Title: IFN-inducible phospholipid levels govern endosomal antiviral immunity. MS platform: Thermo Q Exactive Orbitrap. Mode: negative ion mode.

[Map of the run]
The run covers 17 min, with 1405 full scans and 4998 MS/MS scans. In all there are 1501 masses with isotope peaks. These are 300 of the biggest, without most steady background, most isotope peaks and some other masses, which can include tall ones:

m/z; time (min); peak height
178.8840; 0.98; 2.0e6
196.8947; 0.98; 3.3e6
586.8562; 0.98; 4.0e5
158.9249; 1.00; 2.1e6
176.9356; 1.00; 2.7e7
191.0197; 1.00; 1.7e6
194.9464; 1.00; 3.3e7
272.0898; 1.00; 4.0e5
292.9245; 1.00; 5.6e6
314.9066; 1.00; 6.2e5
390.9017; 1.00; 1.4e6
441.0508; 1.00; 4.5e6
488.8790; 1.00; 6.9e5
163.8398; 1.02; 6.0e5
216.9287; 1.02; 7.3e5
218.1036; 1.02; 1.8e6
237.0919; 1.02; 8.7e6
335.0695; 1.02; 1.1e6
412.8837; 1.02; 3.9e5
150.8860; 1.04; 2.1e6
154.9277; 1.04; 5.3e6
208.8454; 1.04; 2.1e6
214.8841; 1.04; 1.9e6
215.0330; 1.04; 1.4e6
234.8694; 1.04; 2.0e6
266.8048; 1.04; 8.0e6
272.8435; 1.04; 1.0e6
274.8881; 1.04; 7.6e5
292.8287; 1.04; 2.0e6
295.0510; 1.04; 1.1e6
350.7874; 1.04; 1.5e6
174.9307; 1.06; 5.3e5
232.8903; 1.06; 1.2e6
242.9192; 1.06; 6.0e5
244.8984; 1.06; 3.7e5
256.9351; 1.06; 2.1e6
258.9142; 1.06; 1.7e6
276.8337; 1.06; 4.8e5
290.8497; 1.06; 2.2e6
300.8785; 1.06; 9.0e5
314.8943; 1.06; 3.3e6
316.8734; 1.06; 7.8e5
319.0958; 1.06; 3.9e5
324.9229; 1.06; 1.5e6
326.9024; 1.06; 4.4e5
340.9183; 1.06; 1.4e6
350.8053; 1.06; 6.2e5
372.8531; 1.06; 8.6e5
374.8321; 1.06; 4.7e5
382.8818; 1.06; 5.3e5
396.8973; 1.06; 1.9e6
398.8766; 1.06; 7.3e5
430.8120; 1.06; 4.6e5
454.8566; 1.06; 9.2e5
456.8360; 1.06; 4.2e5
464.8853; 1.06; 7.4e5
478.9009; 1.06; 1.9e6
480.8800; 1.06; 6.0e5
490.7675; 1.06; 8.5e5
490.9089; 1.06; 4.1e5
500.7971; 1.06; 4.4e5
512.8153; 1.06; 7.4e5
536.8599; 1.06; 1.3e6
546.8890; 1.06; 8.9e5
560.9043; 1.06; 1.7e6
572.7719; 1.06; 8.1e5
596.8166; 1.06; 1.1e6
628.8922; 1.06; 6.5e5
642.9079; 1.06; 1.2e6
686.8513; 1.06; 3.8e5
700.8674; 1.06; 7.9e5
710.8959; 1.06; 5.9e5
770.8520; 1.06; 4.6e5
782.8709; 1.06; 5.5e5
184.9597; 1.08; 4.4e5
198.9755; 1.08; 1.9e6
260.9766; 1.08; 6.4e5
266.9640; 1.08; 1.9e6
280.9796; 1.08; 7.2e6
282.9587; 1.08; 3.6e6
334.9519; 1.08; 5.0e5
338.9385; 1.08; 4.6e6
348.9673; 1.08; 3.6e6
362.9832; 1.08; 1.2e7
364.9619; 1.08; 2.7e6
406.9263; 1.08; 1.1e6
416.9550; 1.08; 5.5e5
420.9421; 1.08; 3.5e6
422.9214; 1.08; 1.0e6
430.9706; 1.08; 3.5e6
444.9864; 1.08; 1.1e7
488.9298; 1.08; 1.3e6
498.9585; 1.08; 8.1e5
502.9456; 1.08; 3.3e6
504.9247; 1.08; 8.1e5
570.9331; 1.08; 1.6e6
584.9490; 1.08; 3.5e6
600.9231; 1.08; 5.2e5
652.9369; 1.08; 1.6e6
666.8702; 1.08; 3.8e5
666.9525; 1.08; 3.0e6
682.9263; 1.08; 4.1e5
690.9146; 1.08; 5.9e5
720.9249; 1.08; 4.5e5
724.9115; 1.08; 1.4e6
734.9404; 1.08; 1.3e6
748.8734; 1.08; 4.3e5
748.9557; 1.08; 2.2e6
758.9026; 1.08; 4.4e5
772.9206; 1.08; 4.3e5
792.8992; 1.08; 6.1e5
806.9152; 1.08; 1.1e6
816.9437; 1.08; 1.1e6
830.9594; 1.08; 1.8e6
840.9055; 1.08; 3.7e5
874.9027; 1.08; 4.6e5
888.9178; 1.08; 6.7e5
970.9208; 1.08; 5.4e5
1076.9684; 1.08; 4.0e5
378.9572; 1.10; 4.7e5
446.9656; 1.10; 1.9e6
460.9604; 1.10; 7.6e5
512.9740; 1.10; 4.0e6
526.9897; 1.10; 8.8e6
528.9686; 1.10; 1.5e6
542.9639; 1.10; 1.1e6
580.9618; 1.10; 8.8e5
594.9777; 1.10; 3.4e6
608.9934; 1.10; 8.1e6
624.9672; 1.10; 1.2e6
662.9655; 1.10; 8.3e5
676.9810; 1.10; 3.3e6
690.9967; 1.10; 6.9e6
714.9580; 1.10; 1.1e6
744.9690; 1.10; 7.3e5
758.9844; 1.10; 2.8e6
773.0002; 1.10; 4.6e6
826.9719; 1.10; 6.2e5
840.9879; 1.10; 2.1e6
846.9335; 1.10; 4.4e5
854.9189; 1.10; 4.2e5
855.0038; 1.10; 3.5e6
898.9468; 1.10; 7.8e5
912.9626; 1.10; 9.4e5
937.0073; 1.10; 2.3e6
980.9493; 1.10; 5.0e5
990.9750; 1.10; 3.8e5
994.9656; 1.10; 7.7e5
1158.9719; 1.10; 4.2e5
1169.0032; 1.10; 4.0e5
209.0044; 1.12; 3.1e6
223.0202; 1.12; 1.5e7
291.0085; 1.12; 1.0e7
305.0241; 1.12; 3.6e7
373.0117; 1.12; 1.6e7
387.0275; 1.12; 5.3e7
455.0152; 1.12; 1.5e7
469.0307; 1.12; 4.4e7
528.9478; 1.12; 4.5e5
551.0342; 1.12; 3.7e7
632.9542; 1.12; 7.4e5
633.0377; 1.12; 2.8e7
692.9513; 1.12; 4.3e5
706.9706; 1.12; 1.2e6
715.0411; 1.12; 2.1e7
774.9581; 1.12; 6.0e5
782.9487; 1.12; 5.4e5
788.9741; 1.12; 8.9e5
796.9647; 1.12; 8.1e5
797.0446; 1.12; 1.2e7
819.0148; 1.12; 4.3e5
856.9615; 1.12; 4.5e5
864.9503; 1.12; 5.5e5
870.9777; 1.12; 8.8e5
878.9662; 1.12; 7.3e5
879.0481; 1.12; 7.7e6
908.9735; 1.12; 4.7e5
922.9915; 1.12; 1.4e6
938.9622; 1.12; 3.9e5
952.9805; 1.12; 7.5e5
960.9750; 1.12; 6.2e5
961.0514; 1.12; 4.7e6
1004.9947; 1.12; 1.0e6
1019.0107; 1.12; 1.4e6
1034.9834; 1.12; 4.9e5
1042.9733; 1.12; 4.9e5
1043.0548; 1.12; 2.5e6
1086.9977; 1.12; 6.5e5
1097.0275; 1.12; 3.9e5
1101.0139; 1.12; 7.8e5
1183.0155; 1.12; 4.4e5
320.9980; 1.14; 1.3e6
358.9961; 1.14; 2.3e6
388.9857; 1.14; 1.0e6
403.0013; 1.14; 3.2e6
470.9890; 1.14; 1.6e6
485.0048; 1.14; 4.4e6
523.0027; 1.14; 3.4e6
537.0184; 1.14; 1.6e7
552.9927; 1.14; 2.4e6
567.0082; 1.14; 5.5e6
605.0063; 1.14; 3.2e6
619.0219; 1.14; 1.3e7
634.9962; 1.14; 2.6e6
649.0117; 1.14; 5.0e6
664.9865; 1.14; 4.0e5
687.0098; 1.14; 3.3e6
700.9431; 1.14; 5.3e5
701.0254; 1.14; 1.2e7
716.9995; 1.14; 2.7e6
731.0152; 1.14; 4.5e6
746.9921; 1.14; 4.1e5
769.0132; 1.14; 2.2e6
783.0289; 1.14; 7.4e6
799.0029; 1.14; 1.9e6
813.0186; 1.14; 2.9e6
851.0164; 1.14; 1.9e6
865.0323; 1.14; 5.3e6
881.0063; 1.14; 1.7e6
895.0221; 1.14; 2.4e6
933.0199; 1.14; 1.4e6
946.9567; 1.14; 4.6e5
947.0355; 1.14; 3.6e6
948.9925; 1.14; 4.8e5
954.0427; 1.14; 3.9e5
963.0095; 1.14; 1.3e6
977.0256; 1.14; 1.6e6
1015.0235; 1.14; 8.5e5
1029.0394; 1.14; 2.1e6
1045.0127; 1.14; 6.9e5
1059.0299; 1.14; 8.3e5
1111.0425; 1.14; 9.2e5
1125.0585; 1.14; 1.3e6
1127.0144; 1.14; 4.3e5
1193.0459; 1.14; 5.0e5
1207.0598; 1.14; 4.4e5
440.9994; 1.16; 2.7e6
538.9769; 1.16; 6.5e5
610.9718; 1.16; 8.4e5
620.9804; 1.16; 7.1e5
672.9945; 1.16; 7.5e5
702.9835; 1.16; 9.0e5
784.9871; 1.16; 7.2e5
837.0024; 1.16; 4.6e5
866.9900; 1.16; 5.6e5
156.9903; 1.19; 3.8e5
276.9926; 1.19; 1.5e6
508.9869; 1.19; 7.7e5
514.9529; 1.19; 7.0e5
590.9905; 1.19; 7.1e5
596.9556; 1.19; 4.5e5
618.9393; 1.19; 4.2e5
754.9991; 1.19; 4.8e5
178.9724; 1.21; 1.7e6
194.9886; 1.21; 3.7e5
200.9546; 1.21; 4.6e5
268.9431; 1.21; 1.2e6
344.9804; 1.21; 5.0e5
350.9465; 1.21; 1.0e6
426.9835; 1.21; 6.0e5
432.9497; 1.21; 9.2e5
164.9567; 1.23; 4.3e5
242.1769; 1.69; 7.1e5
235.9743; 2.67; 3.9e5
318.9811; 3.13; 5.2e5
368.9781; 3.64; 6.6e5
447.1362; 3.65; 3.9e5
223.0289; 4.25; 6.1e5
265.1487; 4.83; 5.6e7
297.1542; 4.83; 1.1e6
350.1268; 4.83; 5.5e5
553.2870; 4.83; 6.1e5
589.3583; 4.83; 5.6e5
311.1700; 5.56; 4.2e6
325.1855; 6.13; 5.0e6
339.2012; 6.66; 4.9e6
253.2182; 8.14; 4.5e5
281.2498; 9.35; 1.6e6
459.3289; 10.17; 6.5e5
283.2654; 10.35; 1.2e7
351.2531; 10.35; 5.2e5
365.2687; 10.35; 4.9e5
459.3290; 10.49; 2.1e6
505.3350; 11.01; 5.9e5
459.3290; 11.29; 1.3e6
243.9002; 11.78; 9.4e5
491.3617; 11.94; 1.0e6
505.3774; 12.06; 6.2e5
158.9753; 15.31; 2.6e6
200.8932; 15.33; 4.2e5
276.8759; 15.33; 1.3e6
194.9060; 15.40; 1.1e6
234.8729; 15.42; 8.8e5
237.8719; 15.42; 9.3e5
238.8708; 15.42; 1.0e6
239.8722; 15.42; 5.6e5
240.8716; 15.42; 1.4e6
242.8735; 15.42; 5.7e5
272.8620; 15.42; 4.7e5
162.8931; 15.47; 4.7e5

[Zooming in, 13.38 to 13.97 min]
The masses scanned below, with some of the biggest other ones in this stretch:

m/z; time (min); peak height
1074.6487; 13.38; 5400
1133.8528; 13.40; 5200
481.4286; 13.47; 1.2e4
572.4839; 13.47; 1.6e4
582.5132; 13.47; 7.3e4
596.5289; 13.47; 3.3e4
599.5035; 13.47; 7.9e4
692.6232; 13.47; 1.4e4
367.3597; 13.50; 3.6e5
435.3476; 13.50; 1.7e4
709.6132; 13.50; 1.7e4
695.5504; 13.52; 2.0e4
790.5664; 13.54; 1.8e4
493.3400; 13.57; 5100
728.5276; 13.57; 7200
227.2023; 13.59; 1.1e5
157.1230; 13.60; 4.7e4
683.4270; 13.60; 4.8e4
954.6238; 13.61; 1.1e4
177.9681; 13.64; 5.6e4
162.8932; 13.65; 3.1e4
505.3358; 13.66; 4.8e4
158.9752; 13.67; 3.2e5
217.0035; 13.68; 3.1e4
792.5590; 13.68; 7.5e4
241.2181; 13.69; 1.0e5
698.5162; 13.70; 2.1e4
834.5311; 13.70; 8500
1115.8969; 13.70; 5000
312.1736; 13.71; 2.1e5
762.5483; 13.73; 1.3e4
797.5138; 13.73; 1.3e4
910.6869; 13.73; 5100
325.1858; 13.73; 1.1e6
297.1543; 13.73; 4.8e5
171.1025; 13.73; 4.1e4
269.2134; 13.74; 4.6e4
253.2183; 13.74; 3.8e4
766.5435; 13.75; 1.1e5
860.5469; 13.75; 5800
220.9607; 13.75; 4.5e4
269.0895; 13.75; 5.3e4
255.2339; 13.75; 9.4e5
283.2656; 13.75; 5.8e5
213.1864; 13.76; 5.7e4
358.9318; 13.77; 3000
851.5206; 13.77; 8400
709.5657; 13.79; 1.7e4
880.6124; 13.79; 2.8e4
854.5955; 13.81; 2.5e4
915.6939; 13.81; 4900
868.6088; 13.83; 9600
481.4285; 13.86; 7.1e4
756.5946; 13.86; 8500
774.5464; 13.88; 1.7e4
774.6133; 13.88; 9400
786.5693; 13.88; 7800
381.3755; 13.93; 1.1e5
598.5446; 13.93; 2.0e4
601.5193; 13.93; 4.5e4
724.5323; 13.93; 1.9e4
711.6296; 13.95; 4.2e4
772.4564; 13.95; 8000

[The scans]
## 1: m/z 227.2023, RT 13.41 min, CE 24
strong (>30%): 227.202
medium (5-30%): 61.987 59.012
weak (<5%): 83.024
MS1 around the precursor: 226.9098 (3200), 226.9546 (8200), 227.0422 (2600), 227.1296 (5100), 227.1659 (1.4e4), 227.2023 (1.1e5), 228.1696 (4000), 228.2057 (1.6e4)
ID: Best ion formula, uncertain: C14H27O2-. Possibly formed in the source.

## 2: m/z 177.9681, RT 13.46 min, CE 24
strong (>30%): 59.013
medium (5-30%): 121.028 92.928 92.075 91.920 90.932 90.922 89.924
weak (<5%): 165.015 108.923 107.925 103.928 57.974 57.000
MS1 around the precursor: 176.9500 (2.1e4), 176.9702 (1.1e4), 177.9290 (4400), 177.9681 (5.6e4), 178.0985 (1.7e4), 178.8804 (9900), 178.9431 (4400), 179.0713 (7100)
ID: Reads as inorganic or metal-containing ion.

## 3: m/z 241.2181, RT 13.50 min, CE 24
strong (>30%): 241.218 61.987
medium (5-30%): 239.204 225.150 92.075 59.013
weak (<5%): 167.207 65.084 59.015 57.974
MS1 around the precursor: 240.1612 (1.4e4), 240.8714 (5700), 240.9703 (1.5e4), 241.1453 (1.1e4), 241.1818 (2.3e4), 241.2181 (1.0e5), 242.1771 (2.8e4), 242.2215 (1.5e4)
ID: Best ion formula, uncertain: C15H29O2-. Possibly formed in the source.

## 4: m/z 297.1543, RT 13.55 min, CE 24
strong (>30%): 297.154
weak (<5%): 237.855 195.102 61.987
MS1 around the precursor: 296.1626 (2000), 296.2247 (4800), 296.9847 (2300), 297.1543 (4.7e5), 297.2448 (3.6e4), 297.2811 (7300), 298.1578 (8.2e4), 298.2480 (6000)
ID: Ion formula C16H25O3S-; adduct and structure open. A better scan would help confirm this.

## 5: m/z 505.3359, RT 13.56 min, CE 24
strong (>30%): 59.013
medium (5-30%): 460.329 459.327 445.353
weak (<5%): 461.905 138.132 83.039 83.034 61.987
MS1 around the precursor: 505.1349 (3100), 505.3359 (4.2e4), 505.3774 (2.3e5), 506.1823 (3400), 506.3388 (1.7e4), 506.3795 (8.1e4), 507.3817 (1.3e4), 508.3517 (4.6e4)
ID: No confident formula. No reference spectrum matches. The spectrum may be mixed.

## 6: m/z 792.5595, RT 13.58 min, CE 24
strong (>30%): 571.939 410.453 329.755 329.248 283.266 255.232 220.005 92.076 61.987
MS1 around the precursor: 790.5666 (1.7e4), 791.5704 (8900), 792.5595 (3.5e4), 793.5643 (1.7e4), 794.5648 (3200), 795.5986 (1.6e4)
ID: Best ion formula, uncertain: C45H79NO8P-.
Annotated peaks: 255.232: C16H31O2-; 283.266: C18H35O2-; 329.248: C22H33O2-

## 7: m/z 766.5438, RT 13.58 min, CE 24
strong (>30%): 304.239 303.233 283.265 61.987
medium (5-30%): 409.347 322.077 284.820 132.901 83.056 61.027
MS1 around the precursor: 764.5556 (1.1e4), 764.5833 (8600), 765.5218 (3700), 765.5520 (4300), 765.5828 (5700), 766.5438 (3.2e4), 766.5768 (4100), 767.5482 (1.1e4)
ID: Best ion formula, uncertain: C43H77NO8P-. Class: Glycerophospholipids.
Annotated peaks: 283.265: C18H35O2-; 303.233: C20H31O2-

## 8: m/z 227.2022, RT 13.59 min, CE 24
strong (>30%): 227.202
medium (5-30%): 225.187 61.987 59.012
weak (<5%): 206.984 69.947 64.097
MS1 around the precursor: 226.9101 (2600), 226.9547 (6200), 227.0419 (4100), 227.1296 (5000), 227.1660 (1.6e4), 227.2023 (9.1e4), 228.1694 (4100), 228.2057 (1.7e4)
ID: Best ion formula, uncertain: C14H27O2-. Possibly formed in the source.

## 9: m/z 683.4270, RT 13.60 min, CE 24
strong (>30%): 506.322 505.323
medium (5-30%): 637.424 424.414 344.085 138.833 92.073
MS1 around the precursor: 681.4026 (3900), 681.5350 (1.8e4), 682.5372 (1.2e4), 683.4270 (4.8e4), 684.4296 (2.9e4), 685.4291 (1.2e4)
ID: Neutral losses: CH2O2 to 637.424. Formula candidates: C39H59N2O8- 0.14. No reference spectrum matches.

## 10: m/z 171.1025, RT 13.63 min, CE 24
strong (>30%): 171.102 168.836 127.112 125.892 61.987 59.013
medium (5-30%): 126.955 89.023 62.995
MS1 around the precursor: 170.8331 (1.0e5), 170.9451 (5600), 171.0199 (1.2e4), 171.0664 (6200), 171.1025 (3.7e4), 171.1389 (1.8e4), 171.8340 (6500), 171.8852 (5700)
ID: Best ion formula, uncertain: C9H15O3-. The call may need more than this one scan. The spectrum may be mixed.

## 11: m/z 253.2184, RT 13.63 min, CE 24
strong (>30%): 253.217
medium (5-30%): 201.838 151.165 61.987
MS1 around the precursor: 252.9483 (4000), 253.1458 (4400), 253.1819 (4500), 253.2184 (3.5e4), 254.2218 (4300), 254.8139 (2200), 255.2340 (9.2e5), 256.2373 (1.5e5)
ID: Best ion formula, uncertain: C16H29O2-. Possibly formed in the source.

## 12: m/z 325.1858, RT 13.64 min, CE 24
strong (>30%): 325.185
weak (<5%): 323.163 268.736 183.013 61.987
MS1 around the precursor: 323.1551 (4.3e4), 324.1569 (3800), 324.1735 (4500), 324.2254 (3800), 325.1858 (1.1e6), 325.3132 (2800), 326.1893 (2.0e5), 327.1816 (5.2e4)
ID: Ion formula C18H29O3S-; adduct and structure open. A better scan would help confirm this.

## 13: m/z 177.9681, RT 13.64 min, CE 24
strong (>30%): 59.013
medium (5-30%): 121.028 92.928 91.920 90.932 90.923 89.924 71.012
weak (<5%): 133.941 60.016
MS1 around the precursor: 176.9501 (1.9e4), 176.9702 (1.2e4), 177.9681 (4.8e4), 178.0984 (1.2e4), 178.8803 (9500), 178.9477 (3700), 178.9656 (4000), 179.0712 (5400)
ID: Reads as inorganic or metal-containing ion.

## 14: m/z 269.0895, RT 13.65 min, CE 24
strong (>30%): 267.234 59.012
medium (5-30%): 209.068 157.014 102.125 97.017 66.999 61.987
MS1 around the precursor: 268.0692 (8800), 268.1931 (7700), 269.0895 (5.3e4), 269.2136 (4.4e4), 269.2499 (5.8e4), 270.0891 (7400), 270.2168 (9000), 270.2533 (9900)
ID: No confident formula. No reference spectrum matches. The spectrum may be mixed.

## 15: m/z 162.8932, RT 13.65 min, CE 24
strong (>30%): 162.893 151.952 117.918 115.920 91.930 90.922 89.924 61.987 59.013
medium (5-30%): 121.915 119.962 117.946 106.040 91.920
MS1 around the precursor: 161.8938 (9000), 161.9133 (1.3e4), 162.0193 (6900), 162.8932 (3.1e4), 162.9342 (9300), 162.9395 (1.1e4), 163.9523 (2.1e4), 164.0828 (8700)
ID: Reads as inorganic or metal-containing ion. The spectrum may be mixed.

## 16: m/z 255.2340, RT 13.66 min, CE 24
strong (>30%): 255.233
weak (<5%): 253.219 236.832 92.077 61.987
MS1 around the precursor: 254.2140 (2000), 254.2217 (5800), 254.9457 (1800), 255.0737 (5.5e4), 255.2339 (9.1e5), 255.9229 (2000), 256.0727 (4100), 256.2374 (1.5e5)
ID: Best ion formula, uncertain: C16H31O2-.

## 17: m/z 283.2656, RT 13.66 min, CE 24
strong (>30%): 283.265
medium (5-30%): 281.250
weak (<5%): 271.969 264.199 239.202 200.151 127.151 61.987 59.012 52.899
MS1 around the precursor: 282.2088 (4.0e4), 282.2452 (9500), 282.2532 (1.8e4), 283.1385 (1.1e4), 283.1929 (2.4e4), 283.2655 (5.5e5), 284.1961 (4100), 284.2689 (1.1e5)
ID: Ion formula C18H35O2-; adduct and structure open. A better scan would help confirm this.

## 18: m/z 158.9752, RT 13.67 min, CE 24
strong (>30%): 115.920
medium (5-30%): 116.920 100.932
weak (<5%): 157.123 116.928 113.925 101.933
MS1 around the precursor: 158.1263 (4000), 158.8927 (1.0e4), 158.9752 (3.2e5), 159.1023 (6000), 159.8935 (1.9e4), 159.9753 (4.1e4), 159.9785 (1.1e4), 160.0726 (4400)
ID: Reads as inorganic or metal-containing ion.

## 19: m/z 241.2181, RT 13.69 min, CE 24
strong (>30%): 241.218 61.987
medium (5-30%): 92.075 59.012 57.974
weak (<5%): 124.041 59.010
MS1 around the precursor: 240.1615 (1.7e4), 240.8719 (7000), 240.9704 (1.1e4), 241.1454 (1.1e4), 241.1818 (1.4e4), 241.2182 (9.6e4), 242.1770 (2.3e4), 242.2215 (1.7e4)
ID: Best ion formula, uncertain: C15H29O2-. Possibly formed in the source.

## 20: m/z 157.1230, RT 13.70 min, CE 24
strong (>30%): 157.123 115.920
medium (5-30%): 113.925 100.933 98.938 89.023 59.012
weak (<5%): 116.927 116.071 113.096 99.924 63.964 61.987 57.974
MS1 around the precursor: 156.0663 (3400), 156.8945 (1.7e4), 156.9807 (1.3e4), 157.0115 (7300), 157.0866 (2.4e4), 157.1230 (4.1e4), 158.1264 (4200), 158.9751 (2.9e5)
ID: Best ion formula, uncertain: C9H17O2-. Much of the strong signal is not assigned to this ion. The spectrum may be mixed.

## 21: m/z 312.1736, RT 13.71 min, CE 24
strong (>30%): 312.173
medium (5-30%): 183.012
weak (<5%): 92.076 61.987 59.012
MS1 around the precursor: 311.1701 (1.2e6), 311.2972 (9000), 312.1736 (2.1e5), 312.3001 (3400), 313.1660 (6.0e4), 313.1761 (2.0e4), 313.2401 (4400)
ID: Ion formula C17H27O3S-; adduct and structure open. The selected precursor is its M+1 isotope peak.

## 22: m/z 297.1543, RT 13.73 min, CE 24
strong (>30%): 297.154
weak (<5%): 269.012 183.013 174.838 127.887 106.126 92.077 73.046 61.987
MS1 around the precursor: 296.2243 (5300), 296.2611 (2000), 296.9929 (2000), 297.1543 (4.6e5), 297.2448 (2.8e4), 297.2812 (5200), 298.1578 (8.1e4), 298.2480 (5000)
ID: Ion formula C16H25O3S-; adduct and structure open. A better scan would help confirm this.

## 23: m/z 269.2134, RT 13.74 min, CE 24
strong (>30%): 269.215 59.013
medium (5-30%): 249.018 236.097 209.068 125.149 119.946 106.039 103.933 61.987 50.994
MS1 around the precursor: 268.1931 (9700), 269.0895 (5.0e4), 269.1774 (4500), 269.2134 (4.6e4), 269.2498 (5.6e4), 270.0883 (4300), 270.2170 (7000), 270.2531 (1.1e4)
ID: Formula candidates: C16H29O3- 0.20. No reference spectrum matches. The spectrum may be mixed.

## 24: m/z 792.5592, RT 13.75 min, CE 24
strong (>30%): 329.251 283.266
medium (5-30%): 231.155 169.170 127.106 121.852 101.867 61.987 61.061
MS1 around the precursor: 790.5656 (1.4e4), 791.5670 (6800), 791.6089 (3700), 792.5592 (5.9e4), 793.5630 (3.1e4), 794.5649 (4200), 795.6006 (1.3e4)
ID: Best ion formula, uncertain: C45H79NO8P-.
Annotated peaks: 283.266: C18H35O2-; 329.251: C22H33O2-

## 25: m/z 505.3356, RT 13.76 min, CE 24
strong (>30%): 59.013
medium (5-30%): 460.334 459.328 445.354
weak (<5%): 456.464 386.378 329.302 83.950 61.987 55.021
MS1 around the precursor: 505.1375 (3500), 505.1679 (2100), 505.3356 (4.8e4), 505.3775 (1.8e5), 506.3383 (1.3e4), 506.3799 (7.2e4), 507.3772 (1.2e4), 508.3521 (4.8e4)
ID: No confident formula. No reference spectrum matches. The spectrum may be mixed.

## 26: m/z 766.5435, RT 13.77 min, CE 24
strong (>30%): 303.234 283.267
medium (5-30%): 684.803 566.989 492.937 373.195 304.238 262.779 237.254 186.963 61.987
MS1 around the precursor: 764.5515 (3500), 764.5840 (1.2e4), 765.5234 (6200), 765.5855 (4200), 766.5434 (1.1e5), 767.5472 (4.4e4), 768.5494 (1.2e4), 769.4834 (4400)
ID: Best ion formula, uncertain: C43H77NO8P-. Class: Glycerophospholipids.
Annotated peaks: 283.267: C18H35O2-; 303.234: C20H31O2-

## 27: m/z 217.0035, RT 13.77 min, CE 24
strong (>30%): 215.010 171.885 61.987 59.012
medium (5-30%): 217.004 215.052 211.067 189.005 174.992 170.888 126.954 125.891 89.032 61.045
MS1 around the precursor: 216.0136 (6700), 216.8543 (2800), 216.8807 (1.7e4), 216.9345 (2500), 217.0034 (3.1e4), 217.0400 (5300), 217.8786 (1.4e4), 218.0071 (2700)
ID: Neutral losses: C2H2O to 174.992. No confident formula. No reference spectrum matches.

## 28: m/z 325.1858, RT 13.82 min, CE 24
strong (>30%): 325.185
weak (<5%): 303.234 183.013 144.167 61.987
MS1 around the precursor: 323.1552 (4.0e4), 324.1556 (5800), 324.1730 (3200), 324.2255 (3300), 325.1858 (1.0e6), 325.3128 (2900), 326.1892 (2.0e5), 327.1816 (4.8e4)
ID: Ion formula C18H29O3S-; adduct and structure open. A better scan would help confirm this.

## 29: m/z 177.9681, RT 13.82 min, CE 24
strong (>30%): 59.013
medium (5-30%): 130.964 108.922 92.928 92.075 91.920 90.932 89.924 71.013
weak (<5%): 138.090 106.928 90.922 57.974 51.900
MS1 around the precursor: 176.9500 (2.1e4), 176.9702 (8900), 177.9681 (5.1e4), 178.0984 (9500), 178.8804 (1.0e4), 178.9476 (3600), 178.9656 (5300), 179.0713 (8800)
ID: Reads as inorganic or metal-containing ion.

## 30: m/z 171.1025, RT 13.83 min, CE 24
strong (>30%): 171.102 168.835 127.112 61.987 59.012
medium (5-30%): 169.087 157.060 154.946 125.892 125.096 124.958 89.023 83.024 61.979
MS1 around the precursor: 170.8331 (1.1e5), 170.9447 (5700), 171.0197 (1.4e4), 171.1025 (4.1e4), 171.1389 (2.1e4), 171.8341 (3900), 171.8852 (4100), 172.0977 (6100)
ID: Best ion formula, uncertain: C9H15O3-. The call may need more than this one scan. The spectrum may be mixed.

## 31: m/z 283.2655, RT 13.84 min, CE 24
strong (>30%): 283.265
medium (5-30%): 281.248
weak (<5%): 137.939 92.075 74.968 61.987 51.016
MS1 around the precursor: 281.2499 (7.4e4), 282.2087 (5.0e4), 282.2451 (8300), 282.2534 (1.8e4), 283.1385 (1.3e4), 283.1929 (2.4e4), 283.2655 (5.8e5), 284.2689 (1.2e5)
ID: Ion formula C18H35O2-; adduct and structure open.

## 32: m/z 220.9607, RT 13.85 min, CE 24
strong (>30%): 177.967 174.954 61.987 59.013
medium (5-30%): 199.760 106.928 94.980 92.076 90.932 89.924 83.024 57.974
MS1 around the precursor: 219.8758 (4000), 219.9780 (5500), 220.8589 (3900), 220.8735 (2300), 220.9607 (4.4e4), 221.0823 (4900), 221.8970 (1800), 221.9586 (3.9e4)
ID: Reads as inorganic or metal-containing ion.

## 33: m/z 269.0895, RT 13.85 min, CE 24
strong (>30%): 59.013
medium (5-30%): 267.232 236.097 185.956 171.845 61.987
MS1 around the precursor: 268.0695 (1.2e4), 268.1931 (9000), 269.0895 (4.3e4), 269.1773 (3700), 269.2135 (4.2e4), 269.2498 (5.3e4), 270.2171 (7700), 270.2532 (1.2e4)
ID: Best ion formula, uncertain: C10H13N4O5-. The spectrum may be mixed.

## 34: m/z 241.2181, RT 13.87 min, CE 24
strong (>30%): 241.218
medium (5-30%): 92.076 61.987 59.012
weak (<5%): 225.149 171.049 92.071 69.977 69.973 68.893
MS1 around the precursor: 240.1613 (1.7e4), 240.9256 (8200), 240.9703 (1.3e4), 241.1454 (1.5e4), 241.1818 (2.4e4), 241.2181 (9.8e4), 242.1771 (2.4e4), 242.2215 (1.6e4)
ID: Best ion formula, uncertain: C15H29O2-. Possibly formed in the source.

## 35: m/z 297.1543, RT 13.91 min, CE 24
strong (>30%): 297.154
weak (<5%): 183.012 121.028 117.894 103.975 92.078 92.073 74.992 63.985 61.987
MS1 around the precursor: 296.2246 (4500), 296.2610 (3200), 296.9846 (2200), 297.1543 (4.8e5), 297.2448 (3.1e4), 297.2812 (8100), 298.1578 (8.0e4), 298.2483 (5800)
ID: Ion formula C16H25O3S-; adduct and structure open.

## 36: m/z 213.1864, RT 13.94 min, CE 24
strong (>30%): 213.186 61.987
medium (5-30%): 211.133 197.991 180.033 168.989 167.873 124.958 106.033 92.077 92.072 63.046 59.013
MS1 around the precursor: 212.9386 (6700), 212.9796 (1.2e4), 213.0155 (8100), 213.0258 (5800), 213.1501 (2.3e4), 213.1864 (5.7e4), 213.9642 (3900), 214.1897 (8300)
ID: No confident formula. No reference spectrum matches. The spectrum may be mixed.

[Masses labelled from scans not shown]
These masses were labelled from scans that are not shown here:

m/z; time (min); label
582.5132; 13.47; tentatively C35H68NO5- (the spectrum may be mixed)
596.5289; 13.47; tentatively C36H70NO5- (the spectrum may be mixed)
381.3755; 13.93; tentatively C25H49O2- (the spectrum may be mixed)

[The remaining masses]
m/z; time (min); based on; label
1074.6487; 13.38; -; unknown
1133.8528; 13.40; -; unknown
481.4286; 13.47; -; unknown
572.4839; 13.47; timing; probably [M+Cl]- of the molecule that gives 582.5132 (tentatively C34H67NO3)
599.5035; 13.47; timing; probably [M+NO3]- of the molecule that gives 582.5132 (tentatively C34H67NO3)
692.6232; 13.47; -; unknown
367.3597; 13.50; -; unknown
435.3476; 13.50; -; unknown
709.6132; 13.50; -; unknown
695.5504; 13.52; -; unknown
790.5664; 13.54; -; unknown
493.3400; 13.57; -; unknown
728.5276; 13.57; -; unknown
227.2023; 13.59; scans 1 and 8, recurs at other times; tentatively C14H27O2- (perhaps background, or a peak's tail)
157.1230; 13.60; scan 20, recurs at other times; tentatively C9H17O2- (the spectrum may be mixed) (perhaps background, or a peak's tail)
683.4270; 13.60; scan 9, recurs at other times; unknown (perhaps background, or a peak's tail)
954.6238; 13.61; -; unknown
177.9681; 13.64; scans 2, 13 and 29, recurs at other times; probably an inorganic or metal-containing ion (perhaps background, or a peak's tail)
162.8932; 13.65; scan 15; probably an inorganic or metal-containing ion
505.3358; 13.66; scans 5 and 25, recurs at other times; unknown (perhaps background, or a peak's tail)
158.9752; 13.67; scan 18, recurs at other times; probably an inorganic or metal-containing ion (perhaps background, or a peak's tail)
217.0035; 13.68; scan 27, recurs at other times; unknown (perhaps background, or a peak's tail)
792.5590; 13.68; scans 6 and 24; tentatively C45H79NO8P-
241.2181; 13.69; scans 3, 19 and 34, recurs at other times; tentatively C15H29O2- (perhaps background, or a peak's tail)
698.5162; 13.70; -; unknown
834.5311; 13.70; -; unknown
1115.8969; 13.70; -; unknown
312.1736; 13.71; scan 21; perhaps an isotope peak of C17H27O3S-
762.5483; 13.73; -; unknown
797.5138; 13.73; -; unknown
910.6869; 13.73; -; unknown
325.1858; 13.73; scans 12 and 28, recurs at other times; probably C18H29O3S- (perhaps background, or a peak's tail)
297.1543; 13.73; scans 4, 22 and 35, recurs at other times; probably C16H25O3S- (perhaps background, or a peak's tail)
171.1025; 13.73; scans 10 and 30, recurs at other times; tentatively C9H15O3- (the spectrum may be mixed) (perhaps background, or a peak's tail)
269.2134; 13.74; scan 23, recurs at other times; unknown (perhaps background, or a peak's tail)
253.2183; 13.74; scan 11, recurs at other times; tentatively C16H29O2- (perhaps background, or a peak's tail)
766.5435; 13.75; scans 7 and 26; tentatively C43H77NO8P-
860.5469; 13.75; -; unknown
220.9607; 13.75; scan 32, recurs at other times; probably an inorganic or metal-containing ion (perhaps background, or a peak's tail)
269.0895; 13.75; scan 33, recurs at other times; tentatively C10H13N4O5- (the spectrum may be mixed) (perhaps background, or a peak's tail)
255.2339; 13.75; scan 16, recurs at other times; tentatively C16H31O2- (perhaps background, or a peak's tail)
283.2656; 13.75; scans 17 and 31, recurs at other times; probably C18H35O2- (perhaps background, or a peak's tail)
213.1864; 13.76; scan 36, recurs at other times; unknown (perhaps background, or a peak's tail)
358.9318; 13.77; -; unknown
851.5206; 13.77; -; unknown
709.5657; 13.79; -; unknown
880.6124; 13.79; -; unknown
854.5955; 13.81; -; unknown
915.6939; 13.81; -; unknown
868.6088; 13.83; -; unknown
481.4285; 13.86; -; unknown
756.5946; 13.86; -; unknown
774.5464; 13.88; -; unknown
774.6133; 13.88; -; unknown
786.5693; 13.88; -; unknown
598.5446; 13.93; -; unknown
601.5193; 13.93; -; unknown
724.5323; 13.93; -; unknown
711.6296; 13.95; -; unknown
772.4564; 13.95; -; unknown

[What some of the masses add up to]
- At 13.47 min, 3 masses probably come from one molecule, C34H67NO3: 582.5132 [M+HCOO]-, 572.4839 [M+Cl]- and 599.5035 [M+NO3]-.